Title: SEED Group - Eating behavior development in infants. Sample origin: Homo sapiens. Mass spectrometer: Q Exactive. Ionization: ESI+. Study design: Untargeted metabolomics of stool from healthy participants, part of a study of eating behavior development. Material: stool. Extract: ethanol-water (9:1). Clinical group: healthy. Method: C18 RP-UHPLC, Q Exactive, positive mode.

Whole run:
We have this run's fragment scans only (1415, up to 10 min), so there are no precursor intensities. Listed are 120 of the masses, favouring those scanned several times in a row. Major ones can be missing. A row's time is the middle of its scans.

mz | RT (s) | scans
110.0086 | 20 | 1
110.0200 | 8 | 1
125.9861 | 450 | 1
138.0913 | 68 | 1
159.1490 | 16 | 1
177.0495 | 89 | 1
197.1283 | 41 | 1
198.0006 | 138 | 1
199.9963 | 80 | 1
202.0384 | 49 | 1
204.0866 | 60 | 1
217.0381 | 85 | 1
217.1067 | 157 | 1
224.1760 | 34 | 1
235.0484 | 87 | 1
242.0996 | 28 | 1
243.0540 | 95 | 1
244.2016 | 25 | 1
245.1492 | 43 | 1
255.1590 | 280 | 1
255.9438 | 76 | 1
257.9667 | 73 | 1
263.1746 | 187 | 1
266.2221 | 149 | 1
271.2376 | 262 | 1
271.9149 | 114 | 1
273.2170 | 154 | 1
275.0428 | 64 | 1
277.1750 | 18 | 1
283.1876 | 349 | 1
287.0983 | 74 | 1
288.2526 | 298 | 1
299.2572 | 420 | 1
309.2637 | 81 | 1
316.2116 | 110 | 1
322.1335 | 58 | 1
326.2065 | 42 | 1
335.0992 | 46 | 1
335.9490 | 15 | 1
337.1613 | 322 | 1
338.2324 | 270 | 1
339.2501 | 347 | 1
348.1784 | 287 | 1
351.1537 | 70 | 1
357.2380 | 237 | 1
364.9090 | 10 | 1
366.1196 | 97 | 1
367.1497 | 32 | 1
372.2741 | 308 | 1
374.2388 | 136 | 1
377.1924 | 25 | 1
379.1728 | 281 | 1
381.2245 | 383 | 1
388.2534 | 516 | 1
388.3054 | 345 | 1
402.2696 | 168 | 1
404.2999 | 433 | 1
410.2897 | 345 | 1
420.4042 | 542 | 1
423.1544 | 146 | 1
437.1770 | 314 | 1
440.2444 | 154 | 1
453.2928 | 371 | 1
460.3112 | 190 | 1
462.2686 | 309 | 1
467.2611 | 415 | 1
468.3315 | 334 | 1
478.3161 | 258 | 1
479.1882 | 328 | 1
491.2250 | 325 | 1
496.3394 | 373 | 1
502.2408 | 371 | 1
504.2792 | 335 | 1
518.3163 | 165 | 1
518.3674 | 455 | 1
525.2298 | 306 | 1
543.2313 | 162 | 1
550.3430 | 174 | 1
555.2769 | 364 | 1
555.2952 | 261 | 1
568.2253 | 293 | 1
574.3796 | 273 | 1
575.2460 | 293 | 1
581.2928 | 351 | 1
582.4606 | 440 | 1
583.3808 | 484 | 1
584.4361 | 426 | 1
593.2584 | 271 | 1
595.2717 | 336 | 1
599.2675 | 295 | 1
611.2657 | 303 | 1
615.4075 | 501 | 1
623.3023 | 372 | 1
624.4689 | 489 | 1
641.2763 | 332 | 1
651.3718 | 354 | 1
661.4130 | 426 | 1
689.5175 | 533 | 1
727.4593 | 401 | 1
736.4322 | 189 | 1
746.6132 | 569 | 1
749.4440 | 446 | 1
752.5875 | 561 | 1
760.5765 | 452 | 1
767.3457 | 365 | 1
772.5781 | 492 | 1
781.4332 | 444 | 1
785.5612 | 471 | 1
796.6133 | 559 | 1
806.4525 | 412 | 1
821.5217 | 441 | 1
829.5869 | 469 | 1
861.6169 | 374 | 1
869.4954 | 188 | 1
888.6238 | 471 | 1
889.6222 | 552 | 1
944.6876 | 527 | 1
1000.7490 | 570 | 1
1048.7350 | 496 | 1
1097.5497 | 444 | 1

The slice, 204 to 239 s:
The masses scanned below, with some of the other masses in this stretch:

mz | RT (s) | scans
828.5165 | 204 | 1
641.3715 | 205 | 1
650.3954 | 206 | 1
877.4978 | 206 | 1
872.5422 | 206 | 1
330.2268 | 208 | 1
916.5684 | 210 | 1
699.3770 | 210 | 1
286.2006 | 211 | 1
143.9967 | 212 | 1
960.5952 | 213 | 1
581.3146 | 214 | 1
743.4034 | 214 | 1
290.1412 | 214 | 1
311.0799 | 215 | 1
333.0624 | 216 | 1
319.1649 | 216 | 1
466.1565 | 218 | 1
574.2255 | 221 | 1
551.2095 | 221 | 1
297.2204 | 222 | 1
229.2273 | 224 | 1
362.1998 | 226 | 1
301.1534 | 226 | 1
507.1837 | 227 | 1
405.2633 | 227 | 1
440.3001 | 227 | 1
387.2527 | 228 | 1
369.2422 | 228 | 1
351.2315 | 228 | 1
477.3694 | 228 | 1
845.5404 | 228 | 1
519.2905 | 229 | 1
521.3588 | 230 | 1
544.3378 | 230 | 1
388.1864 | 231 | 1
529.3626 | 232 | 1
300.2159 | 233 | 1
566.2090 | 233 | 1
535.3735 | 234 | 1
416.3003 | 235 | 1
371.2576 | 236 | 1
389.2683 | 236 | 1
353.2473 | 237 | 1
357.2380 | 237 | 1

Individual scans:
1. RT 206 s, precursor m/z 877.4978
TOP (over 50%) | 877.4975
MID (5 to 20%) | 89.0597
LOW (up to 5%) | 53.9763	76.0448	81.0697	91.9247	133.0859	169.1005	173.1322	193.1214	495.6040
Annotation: Tentatively OCCOCCOCCOCCOCCOCCOCCOCCOCCOCCOCCOCCOCCOCCOCCOCCOCCOCCOCCO (C38H78O20, [M+Na]+). Class: Organooxygen compounds. This ion alone may not settle the call.
Peak formulas, by exact mass: 877.4975 C38H78NaO20+ precursor; 193.1214 C12H17O2+; 173.1322 C13H17+; 169.1005 C13H13+; 89.0597 C4H9O2+; 81.0697 C6H9+

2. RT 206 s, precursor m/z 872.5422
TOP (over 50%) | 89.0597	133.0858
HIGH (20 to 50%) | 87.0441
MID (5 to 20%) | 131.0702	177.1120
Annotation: Comes out with scan 1, and together they fit one molecule, C38H78O20, as [M+Na]+ there and [M+NH4]+ here. Likely OCCOCCOCCOCCOCCOCCOCCOCCOCCOCCOCCOCCOCCOCCOCCOCCOCCOCCOCCO (C38H78O20, [M+NH4]+).
Structure candidates for C38H78O20 [M+NH4]+, most likely first: OCCOCCOCCOCCOCCOCCOCCOCCOCCOCCOCCOCCOCCOCCOCCOCCOCCOCCOCCO 0.73; something else 0.27
Peak formulas, by exact mass: 177.1120 C8H17O4+ (*CCOCCOCCOCCO); 131.0702 C6H11O3+; 89.0597 C4H9O2+ (*CCOCCO); 87.0441 C4H7O2+

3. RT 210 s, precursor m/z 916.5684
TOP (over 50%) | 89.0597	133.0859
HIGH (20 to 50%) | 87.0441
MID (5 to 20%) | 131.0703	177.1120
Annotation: Likely OCCOCCOCCOCCOCCOCCOCCOCCOCCOCCOCCOCCOCCOCCOCCOCCOCCOCCOCCOCCO (C40H82O21, [M+NH4]+). Class: Organooxygen compounds.
Structure candidates for C40H82O21 [M+NH4]+, most likely first: OCCOCCOCCOCCOCCOCCOCCOCCOCCOCCOCCOCCOCCOCCOCCOCCOCCOCCOCCOCCO 0.77; something else 0.23
Peak formulas, by exact mass: 177.1120 C8H17O4+ (*CCOCCOCCOCCO); 131.0703 C6H11O3+; 89.0597 C4H9O2+ (*CCOCCO); 87.0441 C4H7O2+

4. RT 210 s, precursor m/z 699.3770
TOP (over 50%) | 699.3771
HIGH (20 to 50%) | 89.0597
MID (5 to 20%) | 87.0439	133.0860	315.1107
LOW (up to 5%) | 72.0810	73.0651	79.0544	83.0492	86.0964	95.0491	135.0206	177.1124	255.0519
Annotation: Likely formula C30H60O16 ([M+Na]+, ion C30H60NaO16+). This ion alone may not settle the call.
Peak formulas, by exact mass: 699.3771 C30H60NaO16+ precursor; 177.1124 C8H17O4+; 95.0491 C6H7O+; 89.0597 C4H9O2+; 87.0439 C4H7O2+; 83.0492 C5H7O+; 79.0544 C6H7+; 73.0651 C4H9O+

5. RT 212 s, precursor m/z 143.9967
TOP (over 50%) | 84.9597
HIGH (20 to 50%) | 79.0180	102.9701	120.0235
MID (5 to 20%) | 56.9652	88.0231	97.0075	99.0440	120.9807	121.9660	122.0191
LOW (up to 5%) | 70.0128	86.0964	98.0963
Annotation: Likely inorganic or metal-containing ion. A better scan would help confirm this.

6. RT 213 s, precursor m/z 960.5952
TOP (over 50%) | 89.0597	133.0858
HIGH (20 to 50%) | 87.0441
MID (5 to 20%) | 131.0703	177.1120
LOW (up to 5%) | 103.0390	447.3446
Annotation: Likely OCCOCCOCCOCCOCCOCCOCCOCCOCCOCCOCCOCCOCCOCCOCCOCCOCCOCCOCCOCCOCCO (C42H86O22, [M+NH4]+).
Structure candidates for C42H86O22 [M+NH4]+, most likely first: OCCOCCOCCOCCOCCOCCOCCOCCOCCOCCOCCOCCOCCOCCOCCOCCOCCOCCOCCOCCOCCO 0.77; something else 0.23
Peak formulas, by exact mass: 447.3446 C28H47O4+; 177.1120 C8H17O4+ (*CCOCCOCCOCCO); 131.0703 C6H11O3+; 103.0390 C4H7O3+; 89.0597 C4H9O2+ (*CCOCCO); 87.0441 C4H7O2+

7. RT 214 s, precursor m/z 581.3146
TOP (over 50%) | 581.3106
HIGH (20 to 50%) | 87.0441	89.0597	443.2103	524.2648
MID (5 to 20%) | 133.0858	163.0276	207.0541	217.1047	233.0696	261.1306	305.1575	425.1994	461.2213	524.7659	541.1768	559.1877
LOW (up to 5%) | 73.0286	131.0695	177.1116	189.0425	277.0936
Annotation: Likely formula C25H50O13 ([M+Na]+, ion C25H50NaO13+). This ion alone may not settle the call.
Peak formulas, by exact mass: 581.3106 C25H50NaO13+ precursor; 461.2213 C18H37O13+; 443.2103 C18H35O12+; 425.1994 C16H34NaO11+; 305.1575 C12H26NaO7+; 261.1306 C10H22NaO6+; 217.1047 C8H18NaO5+; 177.1116 C8H17O4+; 131.0695 C6H11O3+; 89.0597 C4H9O2+; 87.0441 C4H7O2+; 73.0286 C3H5O2+

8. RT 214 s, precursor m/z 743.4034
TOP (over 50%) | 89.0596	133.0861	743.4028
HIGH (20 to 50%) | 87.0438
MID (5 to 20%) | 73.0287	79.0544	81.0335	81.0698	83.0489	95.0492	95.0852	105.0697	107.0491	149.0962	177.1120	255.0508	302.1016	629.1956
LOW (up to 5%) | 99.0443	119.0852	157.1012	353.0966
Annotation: Likely formula C32H64O17 ([M+Na]+, ion C32H64NaO17+). This ion alone may not settle the call.
Peak formulas, by exact mass: 743.4028 C32H64NaO17+ precursor; 255.0508 C11H11O7+; 177.1120 C8H17O4+; 157.1012 C12H13+; 149.0962 C10H13O+; 119.0852 C9H11+; 107.0491 C7H7O+; 105.0697 C8H9+; 99.0443 C5H7O2+; 95.0852 C7H11+; 95.0492 C6H7O+; 89.0596 C4H9O2+; 87.0438 C4H7O2+; 83.0489 C5H7O+; 81.0698 C6H9+; 81.0335 C5H5O+; 79.0544 C6H7+; 73.0287 C3H5O2+

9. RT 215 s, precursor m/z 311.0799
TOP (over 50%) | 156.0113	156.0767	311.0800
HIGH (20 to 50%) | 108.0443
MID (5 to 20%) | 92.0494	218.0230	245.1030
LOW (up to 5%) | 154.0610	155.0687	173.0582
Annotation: Sulfadimethoxine, C12H14N4O4S, [M+H]+, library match (level 2). SMILES COc1cc(NS(=O)(=O)c2ccc(N)cc2)nc(OC)n1 Ambiguous: Sulfadoxine (COc1ncnc(NS(=O)(=O)c2ccc(N)cc2)c1OC) fits too.
Peak formulas, by exact mass: 311.0800 C12H15N4O4S+ precursor; 245.1030 C12H13N4O2+ (loss of H2O2S); 218.0230 C6H8N3O4S+ (loss of C6H7N); 156.0767 C6H10N3O2+; 156.0113 C6H6NO2S+; 154.0610 C6H8N3O2+; 108.0443 C6H6NO+; 92.0494 C6H6N+

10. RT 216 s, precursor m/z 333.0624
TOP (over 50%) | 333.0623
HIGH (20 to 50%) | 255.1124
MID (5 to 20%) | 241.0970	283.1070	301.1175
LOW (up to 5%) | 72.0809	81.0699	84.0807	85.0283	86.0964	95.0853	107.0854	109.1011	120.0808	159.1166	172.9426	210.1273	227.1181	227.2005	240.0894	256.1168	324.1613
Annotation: Appears at about the same time as scan 9, and the two masses fit one molecule, C12H14N4O4S, as [M+H]+ there and [M+Na]+ here. The ion is then C12H14N4NaO4S+.

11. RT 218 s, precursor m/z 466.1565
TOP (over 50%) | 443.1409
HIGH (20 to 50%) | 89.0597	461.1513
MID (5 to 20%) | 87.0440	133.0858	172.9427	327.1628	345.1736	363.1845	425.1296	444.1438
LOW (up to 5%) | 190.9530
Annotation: By mass alone: 89.0597 C4H9O2+, 87.0440 C4H7O2+. Possible markers: 89.0597 (polyethylene glycol unit).

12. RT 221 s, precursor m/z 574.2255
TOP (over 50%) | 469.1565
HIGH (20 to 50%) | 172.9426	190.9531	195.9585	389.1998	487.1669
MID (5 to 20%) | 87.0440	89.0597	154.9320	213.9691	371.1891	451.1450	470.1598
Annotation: By mass alone: 89.0597 C4H9O2+, 87.0440 C4H7O2+.

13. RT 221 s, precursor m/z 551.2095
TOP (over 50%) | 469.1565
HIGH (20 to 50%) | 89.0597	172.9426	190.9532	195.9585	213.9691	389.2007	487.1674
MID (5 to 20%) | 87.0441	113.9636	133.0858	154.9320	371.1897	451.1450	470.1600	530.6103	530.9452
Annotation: By mass alone: 89.0597 C4H9O2+, 87.0441 C4H7O2+. Possible markers: 89.0597 (polyethylene glycol unit).

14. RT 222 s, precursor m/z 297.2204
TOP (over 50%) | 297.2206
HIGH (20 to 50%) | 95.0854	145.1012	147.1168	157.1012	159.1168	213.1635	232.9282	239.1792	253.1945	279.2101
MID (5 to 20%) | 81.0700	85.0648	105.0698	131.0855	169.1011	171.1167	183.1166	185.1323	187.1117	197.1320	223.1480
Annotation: Precursor loses H2O to 279.2101. By mass alone: 171.1167 C13H15+, 169.1011 C13H13+, 159.1168 C12H15+, 157.1012 C12H13+, 147.1168 C11H15+, 145.1012 C11H13+, 131.0855 C10H11+, 105.0698 C8H9+, 95.0854 C7H11+, 85.0648 C5H9O+, 81.0700 C6H9+.

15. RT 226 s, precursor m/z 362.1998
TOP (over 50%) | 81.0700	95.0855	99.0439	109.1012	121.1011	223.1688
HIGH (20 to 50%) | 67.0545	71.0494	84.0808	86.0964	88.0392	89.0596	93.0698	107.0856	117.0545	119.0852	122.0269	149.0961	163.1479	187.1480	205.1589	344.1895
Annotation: Likely formula C17H31NO5S ([M+H]+, ion C17H32NO5S+).
Peak formulas, by exact mass: 344.1895 C17H30NO4S+ (loss of H2O); 223.1688 C14H23O2+; 205.1589 C14H21O+; 187.1480 C14H19+; 163.1479 C12H19+; 149.0961 C10H13O+; 122.0269 C3H8NO2S+; 121.1011 C9H13+; 119.0852 C9H11+; 117.0545 C5H9O3+; 109.1012 C8H13+; 107.0856 C8H11+; 99.0439 C5H7O2+; 95.0855 C7H11+; 93.0698 C7H9+; 88.0392 C3H6NO2+; 86.0964 C5H12N+; 84.0808 C5H10N+; 81.0700 C6H9+; 71.0494 C4H7O+; 67.0545 C5H7+

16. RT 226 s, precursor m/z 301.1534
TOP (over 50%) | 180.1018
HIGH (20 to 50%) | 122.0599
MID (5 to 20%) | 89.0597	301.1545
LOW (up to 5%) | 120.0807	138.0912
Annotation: Composition C17H21N2O3+; not identified further.
Peak formulas, by exact mass: 301.1545 C17H21N2O3+ precursor; 180.1018 C10H14NO2+; 138.0912 C8H12NO+; 122.0599 C7H8NO+; 120.0807 C8H10N+

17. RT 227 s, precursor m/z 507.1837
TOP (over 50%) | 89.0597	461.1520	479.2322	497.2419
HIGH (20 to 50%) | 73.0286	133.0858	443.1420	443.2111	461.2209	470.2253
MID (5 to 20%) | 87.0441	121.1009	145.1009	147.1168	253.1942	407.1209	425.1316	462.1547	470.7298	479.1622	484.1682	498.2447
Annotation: Tentative composition C24H28N4NaO7+. This ion alone may not settle the call.

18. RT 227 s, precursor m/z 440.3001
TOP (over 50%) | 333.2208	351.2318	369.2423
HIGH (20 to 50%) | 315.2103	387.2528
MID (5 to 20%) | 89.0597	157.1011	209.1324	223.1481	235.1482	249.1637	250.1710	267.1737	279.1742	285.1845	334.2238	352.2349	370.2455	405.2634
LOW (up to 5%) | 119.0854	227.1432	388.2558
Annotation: Likely formula C24H38O6 ([M+NH4]+, ion C24H42NO6+). Class: Steroids and steroid derivatives.
Structure candidates for C24H38O6 [M+NH4]+, most likely first: CC(CCC(=O)O)C1CCC2C3C(O)CC4CC(O)CCC4(C)C3C(=O)C(O)C12C 0.15; CC(CCC(=O)O)C1CCC2C3C(=O)C(O)C4CC(O)CCC4(C)C3CC(O)C12C 0.11; CC(CCC(=O)O)C1CCC2C3C(O)CC4CC(O)CCC4(C)C3(O)CC(=O)C12C 0.04; something else 0.70
Peak formulas, by exact mass: 405.2634 C24H37O5+ (loss of H2O + NH3); 387.2528 C24H35O4+ (loss of 2 H2O + NH3); 369.2423 C24H33O3+; 351.2318 C24H31O2+; 235.1482 C18H19+; 227.1432 C16H19O+; 223.1481 C17H19+; 209.1324 C16H17+; 157.1011 C12H13+; 119.0854 C9H11+

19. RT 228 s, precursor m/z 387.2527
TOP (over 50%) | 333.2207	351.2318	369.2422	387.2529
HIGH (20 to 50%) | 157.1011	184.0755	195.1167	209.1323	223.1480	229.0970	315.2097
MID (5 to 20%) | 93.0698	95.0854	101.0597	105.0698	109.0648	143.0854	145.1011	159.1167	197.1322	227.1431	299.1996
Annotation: Elutes with scan 18, and the two masses fit one molecule, C24H38O6, as [M+NH4]+ there and [M+H-2H2O]+ here. So this ion is probably C24H35O4+.
Peak formulas, by exact mass: 387.2529 C24H35O4+ precursor; 369.2422 C24H33O3+ (loss of H2O); 351.2318 C24H31O2+ (loss of 2 H2O); 333.2207 C24H29O+ (loss of 3 H2O); 315.2097 C24H27+; 227.1431 C16H19O+; 223.1480 C17H19+; 209.1323 C16H17+; 197.1322 C15H17+; 195.1167 C15H15+; 159.1167 C12H15+; 157.1011 C12H13+; 145.1011 C11H13+; 143.0854 C11H11+; 105.0698 C8H9+; 95.0854 C7H11+; 93.0698 C7H9+

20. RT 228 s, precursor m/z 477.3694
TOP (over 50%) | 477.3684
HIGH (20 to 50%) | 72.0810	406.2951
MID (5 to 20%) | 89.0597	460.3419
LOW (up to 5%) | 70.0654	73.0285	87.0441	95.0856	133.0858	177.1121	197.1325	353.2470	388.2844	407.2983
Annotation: Tentative composition C28H49N2O4+.
Peak formulas, by exact mass: 477.3684 C28H49N2O4+ precursor; 460.3419 C28H46NO4+ (loss of NH3); 406.2951 C24H40NO4+ (loss of C4H9N); 388.2844 C24H38NO3+ (loss of C4H11NO); 197.1325 C15H17+; 95.0856 C7H11+; 87.0441 C4H7O2+; 73.0285 C3H5O2+; 72.0810 C4H10N+; 70.0654 C4H8N+

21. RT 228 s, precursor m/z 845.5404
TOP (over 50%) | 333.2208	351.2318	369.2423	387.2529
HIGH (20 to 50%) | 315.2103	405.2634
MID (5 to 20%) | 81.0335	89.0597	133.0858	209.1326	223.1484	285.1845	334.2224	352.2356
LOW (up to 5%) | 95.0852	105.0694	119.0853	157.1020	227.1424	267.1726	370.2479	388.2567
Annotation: Appears at about the same time as scan 18, and together they fit one molecule, C24H38O6, as [M+NH4]+ there and [2M+H]+ here. The ion is then C48H77O12+.
Peak formulas, by exact mass: 405.2634 C24H37O5+; 387.2529 C24H35O4+; 369.2423 C24H33O3+; 351.2318 C24H31O2+; 333.2208 C24H29O+; 315.2103 C24H27+; 285.1845 C19H25O2+; 227.1424 C16H19O+; 223.1484 C17H19+; 209.1326 C16H17+; 157.1020 C12H13+; 119.0853 C9H11+; 105.0694 C8H9+; 95.0852 C7H11+; 81.0335 C5H5O+

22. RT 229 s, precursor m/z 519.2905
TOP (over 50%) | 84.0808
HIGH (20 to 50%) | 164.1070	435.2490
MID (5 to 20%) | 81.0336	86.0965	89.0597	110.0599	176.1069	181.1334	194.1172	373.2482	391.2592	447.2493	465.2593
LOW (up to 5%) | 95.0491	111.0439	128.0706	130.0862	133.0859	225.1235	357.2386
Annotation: Likely formula C24H42N2O10 ([M+H]+, ion C24H43N2O10+). Class: Carboxylic acids and derivatives.
Peak formulas, by exact mass: 465.2593 C24H37N2O7+ (loss of 3 H2O); 447.2493 C24H35N2O6+; 435.2490 C23H35N2O6+; 391.2592 C22H35N2O4+; 373.2482 C22H33N2O3+; 357.2386 C18H33N2O5+; 225.1235 C11H17N2O3+; 194.1172 C11H16NO2+; 181.1334 C10H17N2O+; 176.1069 C11H14NO+; 164.1070 C10H14NO+; 130.0862 C6H12NO2+; 128.0706 C6H10NO2+; 111.0439 C6H7O2+; 110.0599 C6H8NO+; 95.0491 C6H7O+; 89.0597 C4H9O2+; 86.0965 C5H12N+; 84.0808 C5H10N+; 81.0336 C5H5O+

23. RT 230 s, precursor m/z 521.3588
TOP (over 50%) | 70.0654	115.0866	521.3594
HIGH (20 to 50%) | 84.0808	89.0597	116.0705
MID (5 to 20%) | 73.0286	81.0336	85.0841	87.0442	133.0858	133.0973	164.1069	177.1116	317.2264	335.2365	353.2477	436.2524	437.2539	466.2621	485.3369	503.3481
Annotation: Tentative composition C29H49N2O6+.
Peak formulas, by exact mass: 521.3594 C29H49N2O6+ precursor; 503.3481 C29H47N2O5+ (loss of H2O); 485.3369 C29H45N2O4+ (loss of 2 H2O); 164.1069 C10H14NO+; 116.0705 C5H10NO2+; 115.0866 C5H11N2O+; 87.0442 C4H7O2+; 84.0808 C5H10N+; 81.0336 C5H5O+; 73.0286 C3H5O2+; 70.0654 C4H8N+

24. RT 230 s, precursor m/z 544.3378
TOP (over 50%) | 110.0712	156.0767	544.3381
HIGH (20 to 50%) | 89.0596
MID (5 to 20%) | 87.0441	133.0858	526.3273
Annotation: Likely formula C30H45N3O6 ([M+H]+, ion C30H46N3O6+). Class: Steroids and steroid derivatives.
Structure candidates for C30H45N3O6 [M+H]+, most likely first: CC(CCC(=O)NC(Cc1cnc[nH]1)C(=O)O)C1CCC2C3C(=O)C(O)C4CC(O)CCC4(C)C3CCC12C (in silico) 0.15; CC(CCC(=O)NC(Cc1cnc[nH]1)C(=O)O)C1CCC2C3C(=O)CC4C(O)C(O)CCC4(C)C3CCC12C (in silico) 0.05; something else 0.80
Peak formulas, by exact mass: 544.3381 C30H46N3O6+ precursor; 526.3273 C30H44N3O5+ (loss of H2O); 156.0767 C6H10N3O2+; 110.0712 C5H8N3+; 87.0441 C4H7O2+

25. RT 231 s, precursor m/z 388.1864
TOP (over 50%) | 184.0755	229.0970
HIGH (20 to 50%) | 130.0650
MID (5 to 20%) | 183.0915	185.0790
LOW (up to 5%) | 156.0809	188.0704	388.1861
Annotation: Ion C20H26N3O5+; neutral C20H25N3O5, RDBE 10; structure open.
Peak formulas, by exact mass: 388.1861 C20H26N3O5+ precursor; 229.0970 C13H13N2O2+; 188.0704 C11H10NO2+; 184.0755 C12H10NO+; 183.0915 C12H11N2+; 156.0809 C11H10N+; 130.0650 C9H8N+

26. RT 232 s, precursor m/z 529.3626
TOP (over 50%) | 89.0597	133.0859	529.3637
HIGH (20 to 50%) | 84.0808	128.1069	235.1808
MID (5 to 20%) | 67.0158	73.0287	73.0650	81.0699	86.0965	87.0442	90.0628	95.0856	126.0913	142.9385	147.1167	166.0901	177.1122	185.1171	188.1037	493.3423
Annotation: By mass alone: 147.1167 C11H15+, 128.1069 C7H14NO+, 126.0913 C7H12NO+, 95.0856 C7H11+, 89.0597 C4H9O2+, 87.0442 C4H7O2+, 86.0965 C5H12N+, 84.0808 C5H10N+, 81.0699 C6H9+, 73.0650 C4H9O+, 73.0287 C3H5O2+. Possible markers: 89.0597 (polyethylene glycol unit), 84.0808 (lysine or pipecolate immonium).

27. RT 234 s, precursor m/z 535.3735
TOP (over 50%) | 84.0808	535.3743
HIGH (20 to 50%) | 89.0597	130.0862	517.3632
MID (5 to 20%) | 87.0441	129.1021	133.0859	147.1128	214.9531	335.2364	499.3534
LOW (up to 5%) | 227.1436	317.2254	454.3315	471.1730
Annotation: Likely formula C30H50N2O6 ([M+H]+, ion C30H51N2O6+). Class: Steroids and steroid derivatives.
Structure candidates for C30H50N2O6 [M+H]+, most likely first: CC(CCC(=O)NC(CCCCN)C(=O)O)C1CCC2C3C(=O)CC4CC(O)CCC4(C)C3CC(O)C12C (in silico) 0.12; something else 0.88
Peak formulas, by exact mass: 535.3743 C30H51N2O6+ precursor; 517.3632 C30H49N2O5+ (loss of H2O); 499.3534 C30H47N2O4+ (loss of 2 H2O); 454.3315 C29H44NO3+; 227.1436 C16H19O+; 147.1128 C6H15N2O2+; 130.0862 C6H12NO2+; 129.1021 C6H13N2O+; 87.0441 C4H7O2+; 84.0808 C5H10N+

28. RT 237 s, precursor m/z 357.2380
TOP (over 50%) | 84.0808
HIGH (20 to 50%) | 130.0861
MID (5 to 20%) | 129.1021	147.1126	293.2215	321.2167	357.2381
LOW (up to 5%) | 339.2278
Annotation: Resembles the [M+H]+ spectrum of FA 11:1 amide of lysine (m/z 313.2486); the precursor differs by +CO2. That gives C18H32N2O5 ([M+H]+). Likely change: a carboxyl group added. Treat the relationship as a lead only.
Peak formulas, by exact mass: 357.2381 C18H33N2O5+ precursor; 147.1126 C6H15N2O2+; 130.0861 C6H12NO2+; 129.1021 C6H13N2O+; 84.0808 C5H10N+

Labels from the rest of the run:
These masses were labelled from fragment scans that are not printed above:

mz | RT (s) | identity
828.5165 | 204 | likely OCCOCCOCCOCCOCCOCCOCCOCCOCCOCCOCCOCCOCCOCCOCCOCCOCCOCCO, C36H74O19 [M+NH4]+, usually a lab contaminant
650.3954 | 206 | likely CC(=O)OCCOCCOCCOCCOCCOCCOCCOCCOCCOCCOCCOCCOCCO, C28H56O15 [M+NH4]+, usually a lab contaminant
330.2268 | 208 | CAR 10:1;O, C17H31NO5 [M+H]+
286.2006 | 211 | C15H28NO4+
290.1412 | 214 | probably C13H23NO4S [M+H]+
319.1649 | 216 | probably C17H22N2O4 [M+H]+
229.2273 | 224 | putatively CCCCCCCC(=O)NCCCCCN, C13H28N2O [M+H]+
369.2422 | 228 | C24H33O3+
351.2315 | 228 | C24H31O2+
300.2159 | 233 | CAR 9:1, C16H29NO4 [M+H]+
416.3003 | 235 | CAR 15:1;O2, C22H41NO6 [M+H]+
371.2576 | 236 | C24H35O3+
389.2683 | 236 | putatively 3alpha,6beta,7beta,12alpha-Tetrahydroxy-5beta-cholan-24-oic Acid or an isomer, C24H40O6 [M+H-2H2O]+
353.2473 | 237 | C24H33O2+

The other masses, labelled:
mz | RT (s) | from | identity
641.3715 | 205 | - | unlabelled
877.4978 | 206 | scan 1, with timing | probably [M+Na]+ of the molecule that gives 872.5422 (C38H78O20), usually a lab contaminant
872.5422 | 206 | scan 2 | likely OCCOCCOCCOCCOCCOCCOCCOCCOCCOCCOCCOCCOCCOCCOCCOCCOCCOCCOCCO, C38H78O20 [M+NH4]+, usually a lab contaminant
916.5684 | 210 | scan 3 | likely OCCOCCOCCOCCOCCOCCOCCOCCOCCOCCOCCOCCOCCOCCOCCOCCOCCOCCOCCOCCO, C40H82O21 [M+NH4]+, usually a lab contaminant
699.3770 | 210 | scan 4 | probably C30H60O16 [M+Na]+
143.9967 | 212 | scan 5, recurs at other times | probably an inorganic or metal-containing ion (perhaps background, or a peak's tail)
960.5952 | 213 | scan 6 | likely OCCOCCOCCOCCOCCOCCOCCOCCOCCOCCOCCOCCOCCOCCOCCOCCOCCOCCOCCOCCOCCO, C42H86O22 [M+NH4]+, usually a lab contaminant
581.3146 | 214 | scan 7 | probably C25H50O13 [M+Na]+
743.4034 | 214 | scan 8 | probably C32H64O17 [M+Na]+
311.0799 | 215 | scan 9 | putatively Sulfadimethoxine or an isomer, C12H14N4O4S [M+H]+, often an added standard
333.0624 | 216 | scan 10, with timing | probably [M+Na]+ of the molecule that gives 311.0799 (putatively Sulfadimethoxine or an isomer), often an added standard
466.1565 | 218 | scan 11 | unlabelled
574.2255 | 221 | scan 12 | unlabelled
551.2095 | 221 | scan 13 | unlabelled
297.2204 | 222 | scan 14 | unlabelled
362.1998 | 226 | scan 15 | probably C17H31NO5S [M+H]+
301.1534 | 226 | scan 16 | C17H21N2O3+
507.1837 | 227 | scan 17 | tentatively C24H28N4NaO7+
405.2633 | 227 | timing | probably [M+H-H2O]+ of the molecule that gives 440.3001 (C24H38O6)
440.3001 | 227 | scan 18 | probably C24H38O6 [M+NH4]+
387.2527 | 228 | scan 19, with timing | probably [M+H-2H2O]+ of the molecule that gives 440.3001 (C24H38O6)
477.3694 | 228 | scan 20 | tentatively C28H49N2O4+
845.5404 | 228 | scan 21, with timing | probably [2M+H]+ of the molecule that gives 440.3001 (C24H38O6)
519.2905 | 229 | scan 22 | probably C24H42N2O10 [M+H]+
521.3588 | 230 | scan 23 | tentatively C29H49N2O6+
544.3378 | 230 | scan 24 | probably C30H45N3O6 [M+H]+
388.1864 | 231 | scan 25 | C20H26N3O5+
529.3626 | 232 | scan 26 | unlabelled
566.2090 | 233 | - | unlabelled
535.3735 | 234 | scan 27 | probably C30H50N2O6 [M+H]+
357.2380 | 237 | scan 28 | probably C18H32N2O5 [M+H]+

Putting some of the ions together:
- At 206 s, 2 masses probably come from one molecule, likely OCCOCCOCCOCCOCCOCCOCCOCCOCCOCCOCCOCCOCCOCCOCCOCCOCCOCCOCCO (C38H78O20), usually a lab contaminant: 872.5422 [M+NH4]+ and 877.4978 [M+Na]+.
- At 215 s, 2 masses probably come from one molecule, putatively Sulfadimethoxine or an isomer (C12H14N4O4S), often an added standard: 311.0799 [M+H]+ and 333.0624 [M+Na]+.
- At 227 s, 4 masses probably come from one molecule, C24H38O6: 440.3001 [M+NH4]+, 405.2633 [M+H-H2O]+, 387.2527 [M+H-2H2O]+ and 845.5404 [2M+H]+.